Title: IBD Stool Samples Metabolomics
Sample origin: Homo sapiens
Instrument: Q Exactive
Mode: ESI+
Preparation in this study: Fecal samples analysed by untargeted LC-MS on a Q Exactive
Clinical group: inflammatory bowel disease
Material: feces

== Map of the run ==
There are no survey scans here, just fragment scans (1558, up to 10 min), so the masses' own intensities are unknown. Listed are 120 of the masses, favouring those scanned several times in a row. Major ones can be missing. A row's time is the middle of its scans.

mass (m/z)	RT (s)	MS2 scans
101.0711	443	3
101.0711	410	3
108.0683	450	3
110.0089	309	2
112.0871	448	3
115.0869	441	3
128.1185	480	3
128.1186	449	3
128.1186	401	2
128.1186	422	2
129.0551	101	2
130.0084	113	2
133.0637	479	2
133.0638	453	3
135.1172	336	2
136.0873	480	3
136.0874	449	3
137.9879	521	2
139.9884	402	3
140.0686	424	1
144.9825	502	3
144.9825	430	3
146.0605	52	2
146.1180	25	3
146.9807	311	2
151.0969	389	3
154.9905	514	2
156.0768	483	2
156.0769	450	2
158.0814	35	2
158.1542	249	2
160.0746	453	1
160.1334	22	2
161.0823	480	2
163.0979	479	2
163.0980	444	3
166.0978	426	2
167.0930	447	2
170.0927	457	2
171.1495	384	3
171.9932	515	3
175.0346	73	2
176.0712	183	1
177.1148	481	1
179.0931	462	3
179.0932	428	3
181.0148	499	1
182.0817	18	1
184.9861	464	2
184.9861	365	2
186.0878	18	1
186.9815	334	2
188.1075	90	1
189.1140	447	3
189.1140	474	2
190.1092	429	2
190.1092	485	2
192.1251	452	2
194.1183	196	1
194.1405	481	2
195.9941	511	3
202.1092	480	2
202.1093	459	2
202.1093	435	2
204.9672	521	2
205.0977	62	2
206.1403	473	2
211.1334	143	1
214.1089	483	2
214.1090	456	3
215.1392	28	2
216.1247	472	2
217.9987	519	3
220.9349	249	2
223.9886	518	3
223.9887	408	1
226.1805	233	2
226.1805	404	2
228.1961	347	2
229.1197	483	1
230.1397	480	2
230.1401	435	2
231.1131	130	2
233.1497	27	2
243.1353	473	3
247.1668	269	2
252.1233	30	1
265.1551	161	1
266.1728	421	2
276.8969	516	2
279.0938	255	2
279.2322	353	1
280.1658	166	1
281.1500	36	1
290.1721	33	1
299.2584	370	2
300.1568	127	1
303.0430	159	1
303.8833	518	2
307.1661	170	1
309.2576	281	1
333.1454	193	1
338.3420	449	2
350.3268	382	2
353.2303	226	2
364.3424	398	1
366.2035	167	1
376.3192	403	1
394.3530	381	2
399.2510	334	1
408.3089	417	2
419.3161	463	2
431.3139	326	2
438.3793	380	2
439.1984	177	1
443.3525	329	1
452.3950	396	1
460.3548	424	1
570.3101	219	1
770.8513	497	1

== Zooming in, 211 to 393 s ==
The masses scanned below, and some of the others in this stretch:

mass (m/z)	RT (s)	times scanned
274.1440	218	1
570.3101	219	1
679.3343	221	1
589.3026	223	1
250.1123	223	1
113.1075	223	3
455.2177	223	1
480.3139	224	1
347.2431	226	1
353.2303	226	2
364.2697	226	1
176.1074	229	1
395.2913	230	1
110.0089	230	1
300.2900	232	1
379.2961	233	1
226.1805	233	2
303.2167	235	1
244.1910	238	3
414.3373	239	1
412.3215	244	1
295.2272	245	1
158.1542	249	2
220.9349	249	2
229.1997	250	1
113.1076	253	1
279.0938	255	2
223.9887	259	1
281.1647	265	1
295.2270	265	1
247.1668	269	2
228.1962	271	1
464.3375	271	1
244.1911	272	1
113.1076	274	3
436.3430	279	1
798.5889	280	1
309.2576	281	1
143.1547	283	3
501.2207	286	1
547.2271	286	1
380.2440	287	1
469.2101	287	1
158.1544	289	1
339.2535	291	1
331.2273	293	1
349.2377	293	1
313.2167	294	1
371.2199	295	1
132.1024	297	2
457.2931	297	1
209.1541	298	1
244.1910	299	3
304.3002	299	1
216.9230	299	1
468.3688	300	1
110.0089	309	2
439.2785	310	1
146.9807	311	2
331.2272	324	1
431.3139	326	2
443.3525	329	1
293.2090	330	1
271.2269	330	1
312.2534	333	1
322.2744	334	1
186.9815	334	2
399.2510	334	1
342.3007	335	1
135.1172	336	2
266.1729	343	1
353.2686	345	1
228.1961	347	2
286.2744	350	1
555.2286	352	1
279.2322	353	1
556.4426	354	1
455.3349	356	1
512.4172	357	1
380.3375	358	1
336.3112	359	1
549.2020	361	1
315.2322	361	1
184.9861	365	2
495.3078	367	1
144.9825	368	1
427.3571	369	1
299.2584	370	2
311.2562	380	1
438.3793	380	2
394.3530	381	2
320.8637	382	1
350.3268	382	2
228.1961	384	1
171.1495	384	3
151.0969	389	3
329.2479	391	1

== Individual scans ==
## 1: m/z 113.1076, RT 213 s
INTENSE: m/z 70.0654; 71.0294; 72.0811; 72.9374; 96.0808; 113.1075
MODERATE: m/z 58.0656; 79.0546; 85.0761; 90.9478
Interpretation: Composition C6H13N2+; not identified further.
Peaks:
58.0656: C3H8N+ (loss of C3H5N)
70.0654: C4H8N+ (loss of C2H5N)
72.0811: C4H10N+ (loss of C2H3N)
85.0761: C4H9N2+ (loss of C2H4)
96.0808: C6H10N+ (loss of NH3)
113.1075: C6H13N2+ (precursor)

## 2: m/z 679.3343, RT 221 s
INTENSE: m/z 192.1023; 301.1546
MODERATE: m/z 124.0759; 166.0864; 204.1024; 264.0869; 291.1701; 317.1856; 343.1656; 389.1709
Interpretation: Tentative composition C34H48N4NaO9+. Another ion of the same compound would help confirm this.
Peaks:
124.0759: C7H10NO+
166.0864: C9H12NO2+
192.1023: C11H14NO2+
204.1024: C12H14NO2+
264.0869: C13H14NO5+
291.1701: C16H23N2O3+
301.1546: C17H21N2O3+
343.1656: C19H23N2O4+
389.1709: C20H25N2O6+

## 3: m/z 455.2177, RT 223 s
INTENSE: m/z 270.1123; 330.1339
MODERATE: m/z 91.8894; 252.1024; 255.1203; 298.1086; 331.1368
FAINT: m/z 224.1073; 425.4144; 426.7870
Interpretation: Composition C25H31N2O6+; not identified further.
Peaks:
224.1073: C15H14NO+
252.1024: C16H14NO2+
270.1123: C16H16NO3+
298.1086: C17H16NO4+
330.1339: C18H20NO5+

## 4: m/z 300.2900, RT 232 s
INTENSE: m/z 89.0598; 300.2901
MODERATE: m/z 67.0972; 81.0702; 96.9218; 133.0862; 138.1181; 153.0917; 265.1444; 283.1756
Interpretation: Composition C18H38NO2+; not identified further.

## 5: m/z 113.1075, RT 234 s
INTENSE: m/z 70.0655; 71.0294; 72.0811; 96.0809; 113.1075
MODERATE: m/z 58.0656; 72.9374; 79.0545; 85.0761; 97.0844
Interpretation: Composition C6H13N2+; not identified further.
Peaks:
58.0656: C3H8N+ (loss of C3H5N)
70.0655: C4H8N+ (loss of C2H5N)
72.0811: C4H10N+ (loss of C2H3N)
85.0761: C4H9N2+ (loss of C2H4)
96.0809: C6H10N+ (loss of NH3)
113.1075: C6H13N2+ (precursor)

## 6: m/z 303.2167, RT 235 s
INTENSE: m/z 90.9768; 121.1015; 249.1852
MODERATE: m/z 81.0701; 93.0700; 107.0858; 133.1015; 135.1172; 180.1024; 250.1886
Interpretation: C16H31O5+; most likely C16H30O5 as [M+H]+. No structure assigned. Likely class: Fatty Acyls.
Peaks:
81.0701: C6H9+
93.0700: C7H9+
107.0858: C8H11+
121.1015: C9H13+
133.1015: C10H13+
135.1172: C10H15+
249.1852: C16H25O2+ (loss of 3 H2O)

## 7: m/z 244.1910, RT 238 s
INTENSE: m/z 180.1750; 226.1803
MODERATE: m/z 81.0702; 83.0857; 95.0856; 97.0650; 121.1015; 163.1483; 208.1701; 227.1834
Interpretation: C13H26NO3+; most likely C13H25NO3 as [M+H]+. No structure assigned. Likely class: Fatty Acyls.
Candidates for C13H25NO3 [M+H]+, with the chance of each:
13-amino-13-oxotridecanoic acid, NC(=O)CCCCCCCCCCCC(=O)O (in silico), p=21%
not listed, p=79%
Peaks:
81.0702: C6H9+
83.0857: C6H11+
95.0856: C7H11+
97.0650: C6H9O+
121.1015: C9H13+
163.1483: C12H19+
180.1750: C12H22N+ (loss of CH2O2 + H2O)
208.1701: C13H22NO+ (loss of 2 H2O)
226.1803: C13H24NO2+ (loss of H2O)

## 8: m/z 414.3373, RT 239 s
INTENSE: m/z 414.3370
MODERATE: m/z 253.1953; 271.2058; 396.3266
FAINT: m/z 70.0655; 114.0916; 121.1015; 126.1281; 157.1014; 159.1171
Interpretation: Solasodine, C27H43NO2, [M+H]+, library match (level 2). SMILES CC1CCC2(NC1)OC1CC3C4CC=C5CC(O)CCC5(C)C4CCC3(C)C1C2C. Belongs to Lipids and lipid-like molecules / Steroids and steroid derivatives.
Peaks:
70.0655: C4H8N+
114.0916: C6H12NO+
121.1015: C9H13+
126.1281: C8H16N+
157.1014: C12H13+
159.1171: C12H15+
253.1953: C19H25+
271.2058: C19H27O+
396.3266: C27H42NO+ (loss of H2O)
414.3370: C27H44NO2+ (precursor)

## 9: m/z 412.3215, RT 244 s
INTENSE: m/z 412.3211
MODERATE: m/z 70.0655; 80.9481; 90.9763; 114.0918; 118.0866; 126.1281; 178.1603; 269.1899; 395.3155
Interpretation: Composition C27H42NO2+; not identified further.

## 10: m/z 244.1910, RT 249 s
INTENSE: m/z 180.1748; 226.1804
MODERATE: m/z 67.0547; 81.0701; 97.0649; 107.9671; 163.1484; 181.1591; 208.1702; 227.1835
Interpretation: C13H26NO3+; most likely C13H25NO3 as [M+H]+. No structure assigned. Likely class: Fatty Acyls.
Candidates for C13H25NO3 [M+H]+, with the chance of each:
13-amino-13-oxotridecanoic acid, NC(=O)CCCCCCCCCCCC(=O)O (in silico), p=21%
not listed, p=79%
Peaks:
67.0547: C5H7+
81.0701: C6H9+
97.0649: C6H9O+
163.1484: C12H19+
180.1748: C12H22N+ (loss of CH2O2 + H2O)
181.1591: C12H21O+ (loss of CH5NO2)
208.1702: C13H22NO+ (loss of 2 H2O)
226.1804: C13H24NO2+ (loss of H2O)

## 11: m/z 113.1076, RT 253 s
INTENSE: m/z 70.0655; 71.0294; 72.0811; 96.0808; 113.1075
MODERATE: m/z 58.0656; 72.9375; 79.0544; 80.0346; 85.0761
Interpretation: Composition C6H13N2+; not identified further.
Peaks:
58.0656: C3H8N+ (loss of C3H5N)
70.0655: C4H8N+ (loss of C2H5N)
72.0811: C4H10N+ (loss of C2H3N)
85.0761: C4H9N2+ (loss of C2H4)
96.0808: C6H10N+ (loss of NH3)
113.1075: C6H13N2+ (precursor)

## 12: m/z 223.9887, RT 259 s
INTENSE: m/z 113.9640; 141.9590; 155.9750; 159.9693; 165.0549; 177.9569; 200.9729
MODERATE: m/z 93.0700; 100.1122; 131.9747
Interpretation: Reads as inorganic or metal-containing ion.

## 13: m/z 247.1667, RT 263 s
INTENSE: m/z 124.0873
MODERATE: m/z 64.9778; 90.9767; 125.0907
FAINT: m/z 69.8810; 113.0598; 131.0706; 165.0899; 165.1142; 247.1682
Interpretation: Composition C12H19N6+; not identified further.
Peaks:
124.0873: C6H10N3+
247.1682: C12H19N6+ (precursor)

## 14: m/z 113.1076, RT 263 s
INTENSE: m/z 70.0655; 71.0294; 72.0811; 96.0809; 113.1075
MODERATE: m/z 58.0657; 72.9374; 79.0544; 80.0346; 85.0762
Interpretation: Composition C6H13N2+; not identified further.
Peaks:
58.0657: C3H8N+ (loss of C3H5N)
70.0655: C4H8N+ (loss of C2H5N)
72.0811: C4H10N+ (loss of C2H3N)
85.0762: C4H9N2+ (loss of C2H4)
96.0809: C6H10N+ (loss of NH3)
113.1075: C6H13N2+ (precursor)

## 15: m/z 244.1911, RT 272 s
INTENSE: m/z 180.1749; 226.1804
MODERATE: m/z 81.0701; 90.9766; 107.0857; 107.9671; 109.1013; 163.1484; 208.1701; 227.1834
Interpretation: C13H26NO3+; most likely C13H25NO3 as [M+H]+. No structure assigned. Likely class: Fatty Acyls.
Candidates for C13H25NO3 [M+H]+, with the chance of each:
13-amino-13-oxotridecanoic acid, NC(=O)CCCCCCCCCCCC(=O)O (in silico), p=13%
N-Undecanoylglycine, CCCCCCCCCCC(=O)NCC(=O)O, p=5%
not listed, p=82%
Peaks:
81.0701: C6H9+
107.0857: C8H11+
109.1013: C8H13+
163.1484: C12H19+
180.1749: C12H22N+ (loss of CH2O2 + H2O)
208.1701: C13H22NO+ (loss of 2 H2O)
226.1804: C13H24NO2+ (loss of H2O)

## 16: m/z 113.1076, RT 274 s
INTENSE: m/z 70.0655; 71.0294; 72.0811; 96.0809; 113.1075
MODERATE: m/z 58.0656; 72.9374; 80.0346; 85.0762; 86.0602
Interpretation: Composition C6H13N2+; not identified further.
Peaks:
58.0656: C3H8N+ (loss of C3H5N)
70.0655: C4H8N+ (loss of C2H5N)
72.0811: C4H10N+ (loss of C2H3N)
85.0762: C4H9N2+ (loss of C2H4)
96.0809: C6H10N+ (loss of NH3)
113.1075: C6H13N2+ (precursor)

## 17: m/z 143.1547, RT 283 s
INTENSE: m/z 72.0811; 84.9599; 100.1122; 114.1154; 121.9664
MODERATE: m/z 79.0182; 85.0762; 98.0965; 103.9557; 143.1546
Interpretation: Composition C8H19N2+; not identified further.
Peaks:
72.0811: C4H10N+ (loss of C4H9N)
85.0762: C4H9N2+ (loss of C4H10)
98.0965: C6H12N+ (loss of C2H7N)
100.1122: C6H14N+ (loss of C2H5N)
143.1546: C8H19N2+ (precursor)

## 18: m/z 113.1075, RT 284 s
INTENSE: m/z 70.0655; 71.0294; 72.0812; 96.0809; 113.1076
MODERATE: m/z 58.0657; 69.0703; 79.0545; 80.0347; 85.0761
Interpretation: Composition C6H13N2+; not identified further.
Peaks:
58.0657: C3H8N+ (loss of C3H5N)
69.0703: C5H9+ (loss of CH4N2)
70.0655: C4H8N+ (loss of C2H5N)
72.0812: C4H10N+ (loss of C2H3N)
85.0761: C4H9N2+ (loss of C2H4)
96.0809: C6H10N+ (loss of NH3)
113.1076: C6H13N2+ (precursor)

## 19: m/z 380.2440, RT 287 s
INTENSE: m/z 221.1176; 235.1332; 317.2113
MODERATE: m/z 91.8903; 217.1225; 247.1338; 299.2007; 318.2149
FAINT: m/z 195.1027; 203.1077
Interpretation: C21H34NO5+; most likely C21H30O5 as [M+NH4]+. No structure assigned. Likely class: Prenol lipids.
Peaks:
195.1027: C11H15O3+
203.1077: C13H15O2+
217.1225: C14H17O2+
221.1176: C13H17O3+
235.1332: C14H19O3+
247.1338: C15H19O3+
299.2007: C20H27O2+
317.2113: C20H29O3+ (loss of CH5NO2)

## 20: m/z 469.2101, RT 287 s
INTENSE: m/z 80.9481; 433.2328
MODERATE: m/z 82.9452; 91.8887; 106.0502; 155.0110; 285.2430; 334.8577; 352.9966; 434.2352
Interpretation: Mass differences fit HCl to 433.2328. Low-mass fragments fit 106.0502 C3H8NO3+.

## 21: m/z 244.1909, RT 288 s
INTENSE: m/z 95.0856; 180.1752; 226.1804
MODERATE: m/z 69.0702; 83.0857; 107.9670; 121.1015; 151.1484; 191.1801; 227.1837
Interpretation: C13H26NO3+; most likely C13H25NO3 as [M+H]+. No structure assigned. Likely class: Fatty Acyls.
Candidates for C13H25NO3 [M+H]+, with the chance of each:
13-amino-13-oxotridecanoic acid, NC(=O)CCCCCCCCCCCC(=O)O (in silico), p=21%
not listed, p=79%
Peaks:
69.0702: C5H9+
83.0857: C6H11+
95.0856: C7H11+
121.1015: C9H13+
151.1484: C11H19+ (loss of C2H7NO3)
180.1752: C12H22N+ (loss of CH2O2 + H2O)
226.1804: C13H24NO2+ (loss of H2O)

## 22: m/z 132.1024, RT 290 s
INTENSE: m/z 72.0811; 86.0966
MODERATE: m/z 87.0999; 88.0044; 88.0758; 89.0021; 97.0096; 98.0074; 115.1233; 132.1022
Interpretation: C6H14NO2+; most likely C6H13NO2 as [M+H]+. No structure assigned. Likely class: Carboxylic acids and derivatives.
Candidates for C6H13NO2 [M+H]+, with the chance of each:
Leucine, CC(C)CC(N)C(=O)O, p=13%
Isoleucine, CCC(C)C(N)C(=O)O, p=6%
Norleucine, CCCCC(N)C(=O)O, p=4%
not listed, p=77%
Peaks:
72.0811: C4H10N+ (loss of C2H4O2)
86.0966: C5H12N+ (loss of CH2O2)
88.0758: C4H10NO+ (loss of C2H4O)
132.1022: C6H14NO2+ (precursor)

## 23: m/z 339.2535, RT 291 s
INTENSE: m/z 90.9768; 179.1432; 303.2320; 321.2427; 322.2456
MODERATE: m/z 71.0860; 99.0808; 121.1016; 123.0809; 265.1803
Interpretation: C20H35O4+; most likely C20H34O4 as [M+H]+. No structure assigned.
Peaks:
71.0860: C5H11+
99.0808: C6H11O+
121.1016: C9H13+
123.0809: C8H11O+
179.1432: C12H19O+
265.1803: C16H25O3+ (loss of C4H10O)
303.2320: C20H31O2+ (loss of 2 H2O)
321.2427: C20H33O3+ (loss of H2O)

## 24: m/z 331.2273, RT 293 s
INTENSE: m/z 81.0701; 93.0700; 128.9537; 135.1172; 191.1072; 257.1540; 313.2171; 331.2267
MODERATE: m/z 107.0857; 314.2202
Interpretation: Composition C21H31O3+; not identified further.
Peaks:
81.0701: C6H9+
93.0700: C7H9+
107.0857: C8H11+
135.1172: C10H15+
191.1072: C12H15O2+
257.1540: C17H21O2+ (loss of C4H10O)
313.2171: C21H29O2+ (loss of H2O)
331.2267: C21H31O3+ (precursor)

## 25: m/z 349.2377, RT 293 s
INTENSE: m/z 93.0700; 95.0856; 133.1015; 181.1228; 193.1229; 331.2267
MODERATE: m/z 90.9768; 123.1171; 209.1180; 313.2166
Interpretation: Composition C21H33O4+; not identified further.
Peaks:
93.0700: C7H9+
95.0856: C7H11+
123.1171: C9H15+
133.1015: C10H13+
181.1228: C11H17O2+
193.1229: C12H17O2+
209.1180: C12H17O3+
313.2166: C21H29O2+ (loss of 2 H2O)
331.2267: C21H31O3+ (loss of H2O)

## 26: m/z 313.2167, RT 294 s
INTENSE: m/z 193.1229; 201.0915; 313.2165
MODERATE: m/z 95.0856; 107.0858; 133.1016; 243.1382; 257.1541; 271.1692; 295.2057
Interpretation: Composition C21H29O2+; not identified further.
Peaks:
95.0856: C7H11+
107.0858: C8H11+
133.1016: C10H13+
193.1229: C12H17O2+
201.0915: C13H13O2+
243.1382: C16H19O2+ (loss of C5H10)
257.1541: C17H21O2+ (loss of C4H8)
271.1692: C18H23O2+ (loss of C3H6)
295.2057: C21H27O+ (loss of H2O)
313.2165: C21H29O2+ (precursor)

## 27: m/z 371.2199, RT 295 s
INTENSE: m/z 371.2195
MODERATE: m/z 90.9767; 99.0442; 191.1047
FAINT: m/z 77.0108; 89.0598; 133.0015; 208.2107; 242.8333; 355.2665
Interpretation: Composition C21H32NaO4+; not identified further. Another ion of the same compound would help confirm this.

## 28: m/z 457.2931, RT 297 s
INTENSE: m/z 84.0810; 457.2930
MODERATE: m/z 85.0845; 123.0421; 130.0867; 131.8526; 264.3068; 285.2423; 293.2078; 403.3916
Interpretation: Low-mass fragments fit 130.0867 C6H12NO2+, 84.0810 C5H10N+. Possible markers: 84.0810 (lysine or pipecolate immonium).

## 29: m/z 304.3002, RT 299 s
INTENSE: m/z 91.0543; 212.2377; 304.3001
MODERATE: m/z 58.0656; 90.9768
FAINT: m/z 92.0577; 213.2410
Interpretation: Composition C21H38N+; not identified further. Likely class: Benzene and substituted derivatives.
Peaks:
58.0656: C3H8N+
91.0543: C7H7+
212.2377: C14H30N+ (loss of C7H8)
304.3001: C21H38N+ (precursor)

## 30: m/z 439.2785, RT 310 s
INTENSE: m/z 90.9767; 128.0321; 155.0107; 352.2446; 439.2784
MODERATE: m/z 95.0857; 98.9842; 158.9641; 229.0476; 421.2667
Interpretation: C21H40N2NaO6+; most likely C21H40N2O6 as [M+Na]+. No structure assigned.
Peaks:
95.0857: C7H11+
128.0321: C3H7NNaO3+
439.2784: C21H40N2NaO6+ (precursor)

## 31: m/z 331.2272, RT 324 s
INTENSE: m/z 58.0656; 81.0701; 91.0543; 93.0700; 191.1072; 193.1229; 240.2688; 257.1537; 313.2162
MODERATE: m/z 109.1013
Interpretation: C21H31O3+; most likely C21H30O3 as [M+H]+. No structure assigned.
Candidates for C21H30O3 [M+H]+, with the chance of each:
CC1=CC2c3c(O)cc(CCCC(C)O)cc3OC(C)(C)C2CC1, p=6%
7-Hydroxycannabidiol, C=C(C)C1CCC(CO)=CC1c1c(O)cc(CCCCC)cc1O, p=6%
3'-Hydroxy-THC, CCC(O)CCc1cc(O)c2c(c1)OC(C)(C)C1CCC(C)=CC21, p=5%
3''-hydroxycannabidiol, C=C(C)C1CCC(C)=CC1c1c(O)cc(CCC(O)CC)cc1O, p=4%
8-Hydroxy-delta-9-THC, CCCCCc1cc(O)c2c(c1)OC(C)(C)C1CC(O)C(C)=CC21, p=3%
not listed, p=76%
Peaks:
81.0701: C6H9+
91.0543: C7H7+
93.0700: C7H9+
109.1013: C8H13+
191.1072: C12H15O2+
193.1229: C12H17O2+
257.1537: C17H21O2+ (loss of C4H10O)
313.2162: C21H29O2+ (loss of H2O)

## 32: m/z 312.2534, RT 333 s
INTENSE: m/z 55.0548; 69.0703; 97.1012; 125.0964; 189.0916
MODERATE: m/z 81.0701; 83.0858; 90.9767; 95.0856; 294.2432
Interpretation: Tentative composition C18H34NO3+.
Peaks:
55.0548: C4H7+
69.0703: C5H9+
81.0701: C6H9+
83.0858: C6H11+
95.0856: C7H11+
97.1012: C7H13+
125.0964: C8H13O+
294.2432: C18H32NO2+ (loss of H2O)

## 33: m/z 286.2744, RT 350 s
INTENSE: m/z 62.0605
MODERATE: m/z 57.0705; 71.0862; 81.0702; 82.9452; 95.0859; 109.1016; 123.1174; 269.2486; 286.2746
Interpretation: [M+H]+ of NAE 15:0, C17H35NO2 (rule-based lipid annotation).
Peaks:
57.0705: C4H9+
62.0605: C2H8NO+
71.0862: C5H11+
81.0702: C6H9+
95.0859: C7H11+
109.1016: C8H13+
123.1174: C9H15+
269.2486: C17H33O2+ (loss of NH3)
286.2746: C17H36NO2+ (precursor)

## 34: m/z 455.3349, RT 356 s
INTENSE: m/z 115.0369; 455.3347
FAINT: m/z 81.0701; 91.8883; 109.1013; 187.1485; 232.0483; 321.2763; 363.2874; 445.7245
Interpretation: C24H48NaO6+; most likely C24H48O6 as [M+Na]+. No structure assigned.
Peaks:
81.0701: C6H9+
109.1013: C8H13+
115.0369: C3H8NaO3+
187.1485: C14H19+
455.3347: C24H48NaO6+ (precursor)

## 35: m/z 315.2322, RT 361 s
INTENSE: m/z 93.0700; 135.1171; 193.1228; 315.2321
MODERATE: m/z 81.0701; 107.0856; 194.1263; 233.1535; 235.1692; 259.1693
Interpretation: C21H31O2+; most likely C21H30O2 as [M+H]+. No structure assigned.
Candidates for C21H30O2 [M+H]+, with the chance of each:
delta9-Tetrahydrocannabinol, CCCCCc1cc(O)c2c(c1)OC(C)(C)C1CCC(C)=CC21, p=15%
Cannabidiol, C=C(C)C1CCC(C)=CC1c1c(O)cc(CCCCC)cc1O, p=15%
Isotetrahydrocannabinol, C=C(C)C1CCC2(C)CC1c1c(O)cc(CCCCC)cc1O2, p=4%
C=C(C)C1CCC=C(C)C1c1c(O)cc(CCCCC)cc1O, p=4%
CC=CC1CCC(C)=CC1c1c(O)cc(CCCCC)cc1O, p=4%
not listed, p=58%
Peaks:
81.0701: C6H9+
93.0700: C7H9+
107.0856: C8H11+
135.1171: C10H15+
193.1228: C12H17O2+
233.1535: C15H21O2+ (loss of C6H10)
235.1692: C15H23O2+ (loss of C6H8)
259.1693: C17H23O2+ (loss of C4H8)
315.2321: C21H31O2+ (precursor)

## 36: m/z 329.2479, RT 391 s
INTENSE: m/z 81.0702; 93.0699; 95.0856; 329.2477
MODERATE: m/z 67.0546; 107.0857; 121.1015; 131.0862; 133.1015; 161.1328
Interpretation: Composition C22H33O2+; not identified further. Likely class: Fatty Acyls.
Peaks:
67.0546: C5H7+
81.0702: C6H9+
93.0699: C7H9+
95.0856: C7H11+
107.0857: C8H11+
121.1015: C9H13+
131.0862: C10H11+
133.1015: C10H13+
161.1328: C12H17+
329.2477: C22H33O2+ (precursor)

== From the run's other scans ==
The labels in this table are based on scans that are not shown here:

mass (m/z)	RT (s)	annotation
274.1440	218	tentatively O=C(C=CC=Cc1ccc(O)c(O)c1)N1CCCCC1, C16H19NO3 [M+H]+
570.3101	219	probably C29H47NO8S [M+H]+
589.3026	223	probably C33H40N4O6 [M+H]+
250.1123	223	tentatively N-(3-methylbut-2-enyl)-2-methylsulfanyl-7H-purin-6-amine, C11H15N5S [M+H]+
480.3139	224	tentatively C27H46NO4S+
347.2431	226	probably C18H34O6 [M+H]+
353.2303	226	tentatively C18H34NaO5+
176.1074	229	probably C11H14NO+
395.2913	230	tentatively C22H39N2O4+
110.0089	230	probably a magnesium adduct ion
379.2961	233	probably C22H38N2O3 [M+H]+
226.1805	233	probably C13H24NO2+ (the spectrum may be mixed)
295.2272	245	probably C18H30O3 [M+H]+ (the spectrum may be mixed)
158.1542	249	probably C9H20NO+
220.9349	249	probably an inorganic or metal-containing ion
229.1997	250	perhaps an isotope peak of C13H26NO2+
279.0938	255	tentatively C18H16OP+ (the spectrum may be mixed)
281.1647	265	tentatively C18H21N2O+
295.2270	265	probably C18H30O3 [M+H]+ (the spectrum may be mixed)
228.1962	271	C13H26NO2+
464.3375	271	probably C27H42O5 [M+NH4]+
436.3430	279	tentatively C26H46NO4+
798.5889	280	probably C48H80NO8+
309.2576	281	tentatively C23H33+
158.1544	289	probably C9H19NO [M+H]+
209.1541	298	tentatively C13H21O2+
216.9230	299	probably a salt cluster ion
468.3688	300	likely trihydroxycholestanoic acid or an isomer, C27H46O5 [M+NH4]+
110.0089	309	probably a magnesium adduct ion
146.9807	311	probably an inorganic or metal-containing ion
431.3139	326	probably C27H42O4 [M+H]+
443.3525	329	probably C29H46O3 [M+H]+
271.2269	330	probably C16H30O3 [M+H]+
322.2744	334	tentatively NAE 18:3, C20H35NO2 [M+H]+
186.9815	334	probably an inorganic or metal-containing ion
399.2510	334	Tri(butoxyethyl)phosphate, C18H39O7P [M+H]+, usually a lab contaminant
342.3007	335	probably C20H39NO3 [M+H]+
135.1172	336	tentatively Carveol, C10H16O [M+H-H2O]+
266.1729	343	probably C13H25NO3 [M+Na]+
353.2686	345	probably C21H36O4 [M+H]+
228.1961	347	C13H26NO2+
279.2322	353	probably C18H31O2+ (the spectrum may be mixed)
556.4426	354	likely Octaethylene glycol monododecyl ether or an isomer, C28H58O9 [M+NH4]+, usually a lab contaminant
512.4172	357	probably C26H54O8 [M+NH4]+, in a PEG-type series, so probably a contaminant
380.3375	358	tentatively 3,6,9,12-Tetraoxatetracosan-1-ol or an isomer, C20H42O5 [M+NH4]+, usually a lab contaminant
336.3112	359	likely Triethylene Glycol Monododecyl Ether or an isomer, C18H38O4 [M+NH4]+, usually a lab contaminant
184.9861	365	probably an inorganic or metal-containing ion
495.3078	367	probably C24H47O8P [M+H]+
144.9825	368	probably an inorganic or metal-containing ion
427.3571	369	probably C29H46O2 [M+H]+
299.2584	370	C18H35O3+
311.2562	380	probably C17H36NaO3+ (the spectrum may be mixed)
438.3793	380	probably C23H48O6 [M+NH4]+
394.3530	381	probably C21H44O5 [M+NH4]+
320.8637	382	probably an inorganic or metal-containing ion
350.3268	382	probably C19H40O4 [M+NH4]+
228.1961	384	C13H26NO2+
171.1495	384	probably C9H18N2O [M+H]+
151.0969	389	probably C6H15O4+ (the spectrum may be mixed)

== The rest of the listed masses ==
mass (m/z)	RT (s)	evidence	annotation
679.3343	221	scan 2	tentatively C34H48N4NaO9+
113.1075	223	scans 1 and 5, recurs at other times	C6H13N2+ (perhaps background, or a peak's tail)
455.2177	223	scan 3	C25H31N2O6+
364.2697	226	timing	probably [M+NH4]+ of the molecule that gives 347.2431 (C18H34O6)
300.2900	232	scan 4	probably C18H38NO2+
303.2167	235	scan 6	probably C16H30O5 [M+H]+
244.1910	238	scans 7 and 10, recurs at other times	probably C13H25NO3 [M+H]+ (perhaps background, or a peak's tail)
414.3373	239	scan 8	putatively Solasodine, C27H43NO2 [M+H]+
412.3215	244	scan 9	probably C27H42NO2+
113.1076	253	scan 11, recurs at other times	C6H13N2+ (perhaps background, or a peak's tail)
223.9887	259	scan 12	probably an inorganic or metal-containing ion
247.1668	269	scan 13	C12H19N6+
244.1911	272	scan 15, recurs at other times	probably C13H25NO3 [M+H]+ (perhaps background, or a peak's tail)
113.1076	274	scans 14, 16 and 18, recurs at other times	C6H13N2+ (perhaps background, or a peak's tail)
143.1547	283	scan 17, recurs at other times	C8H19N2+ (perhaps background, or a peak's tail)
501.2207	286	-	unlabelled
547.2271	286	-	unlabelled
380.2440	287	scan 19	probably C21H30O5 [M+NH4]+
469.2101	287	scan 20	unlabelled
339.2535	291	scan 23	probably C20H34O4 [M+H]+
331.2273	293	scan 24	C21H31O3+
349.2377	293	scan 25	C21H33O4+
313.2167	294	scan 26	C21H29O2+
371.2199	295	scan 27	probably C21H32NaO4+
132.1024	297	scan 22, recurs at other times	probably C6H13NO2 [M+H]+ (perhaps background, or a peak's tail)
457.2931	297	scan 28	unlabelled
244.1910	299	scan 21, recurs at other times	probably C13H25NO3 [M+H]+ (perhaps background, or a peak's tail)
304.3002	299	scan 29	C21H38N+
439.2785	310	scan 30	probably C21H40N2O6 [M+Na]+
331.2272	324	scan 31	probably C21H30O3 [M+H]+
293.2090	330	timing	probably [M+Na]+ of the molecule that gives 271.2269 (C16H30O3)
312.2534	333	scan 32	tentatively C18H34NO3+
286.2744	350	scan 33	NAE 15:0, C17H35NO2 [M+H]+
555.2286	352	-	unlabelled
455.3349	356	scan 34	probably C24H48O6 [M+Na]+
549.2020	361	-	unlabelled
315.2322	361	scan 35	probably C21H30O2 [M+H]+
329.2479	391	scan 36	C22H33O2+

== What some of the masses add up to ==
- At 226 s, 2 masses probably come from one molecule, C18H34O6: 347.2431 [M+H]+ and 364.2697 [M+NH4]+.
- At 330 s, 2 masses probably come from one molecule, C16H30O3: 271.2269 [M+H]+ and 293.2090 [M+Na]+.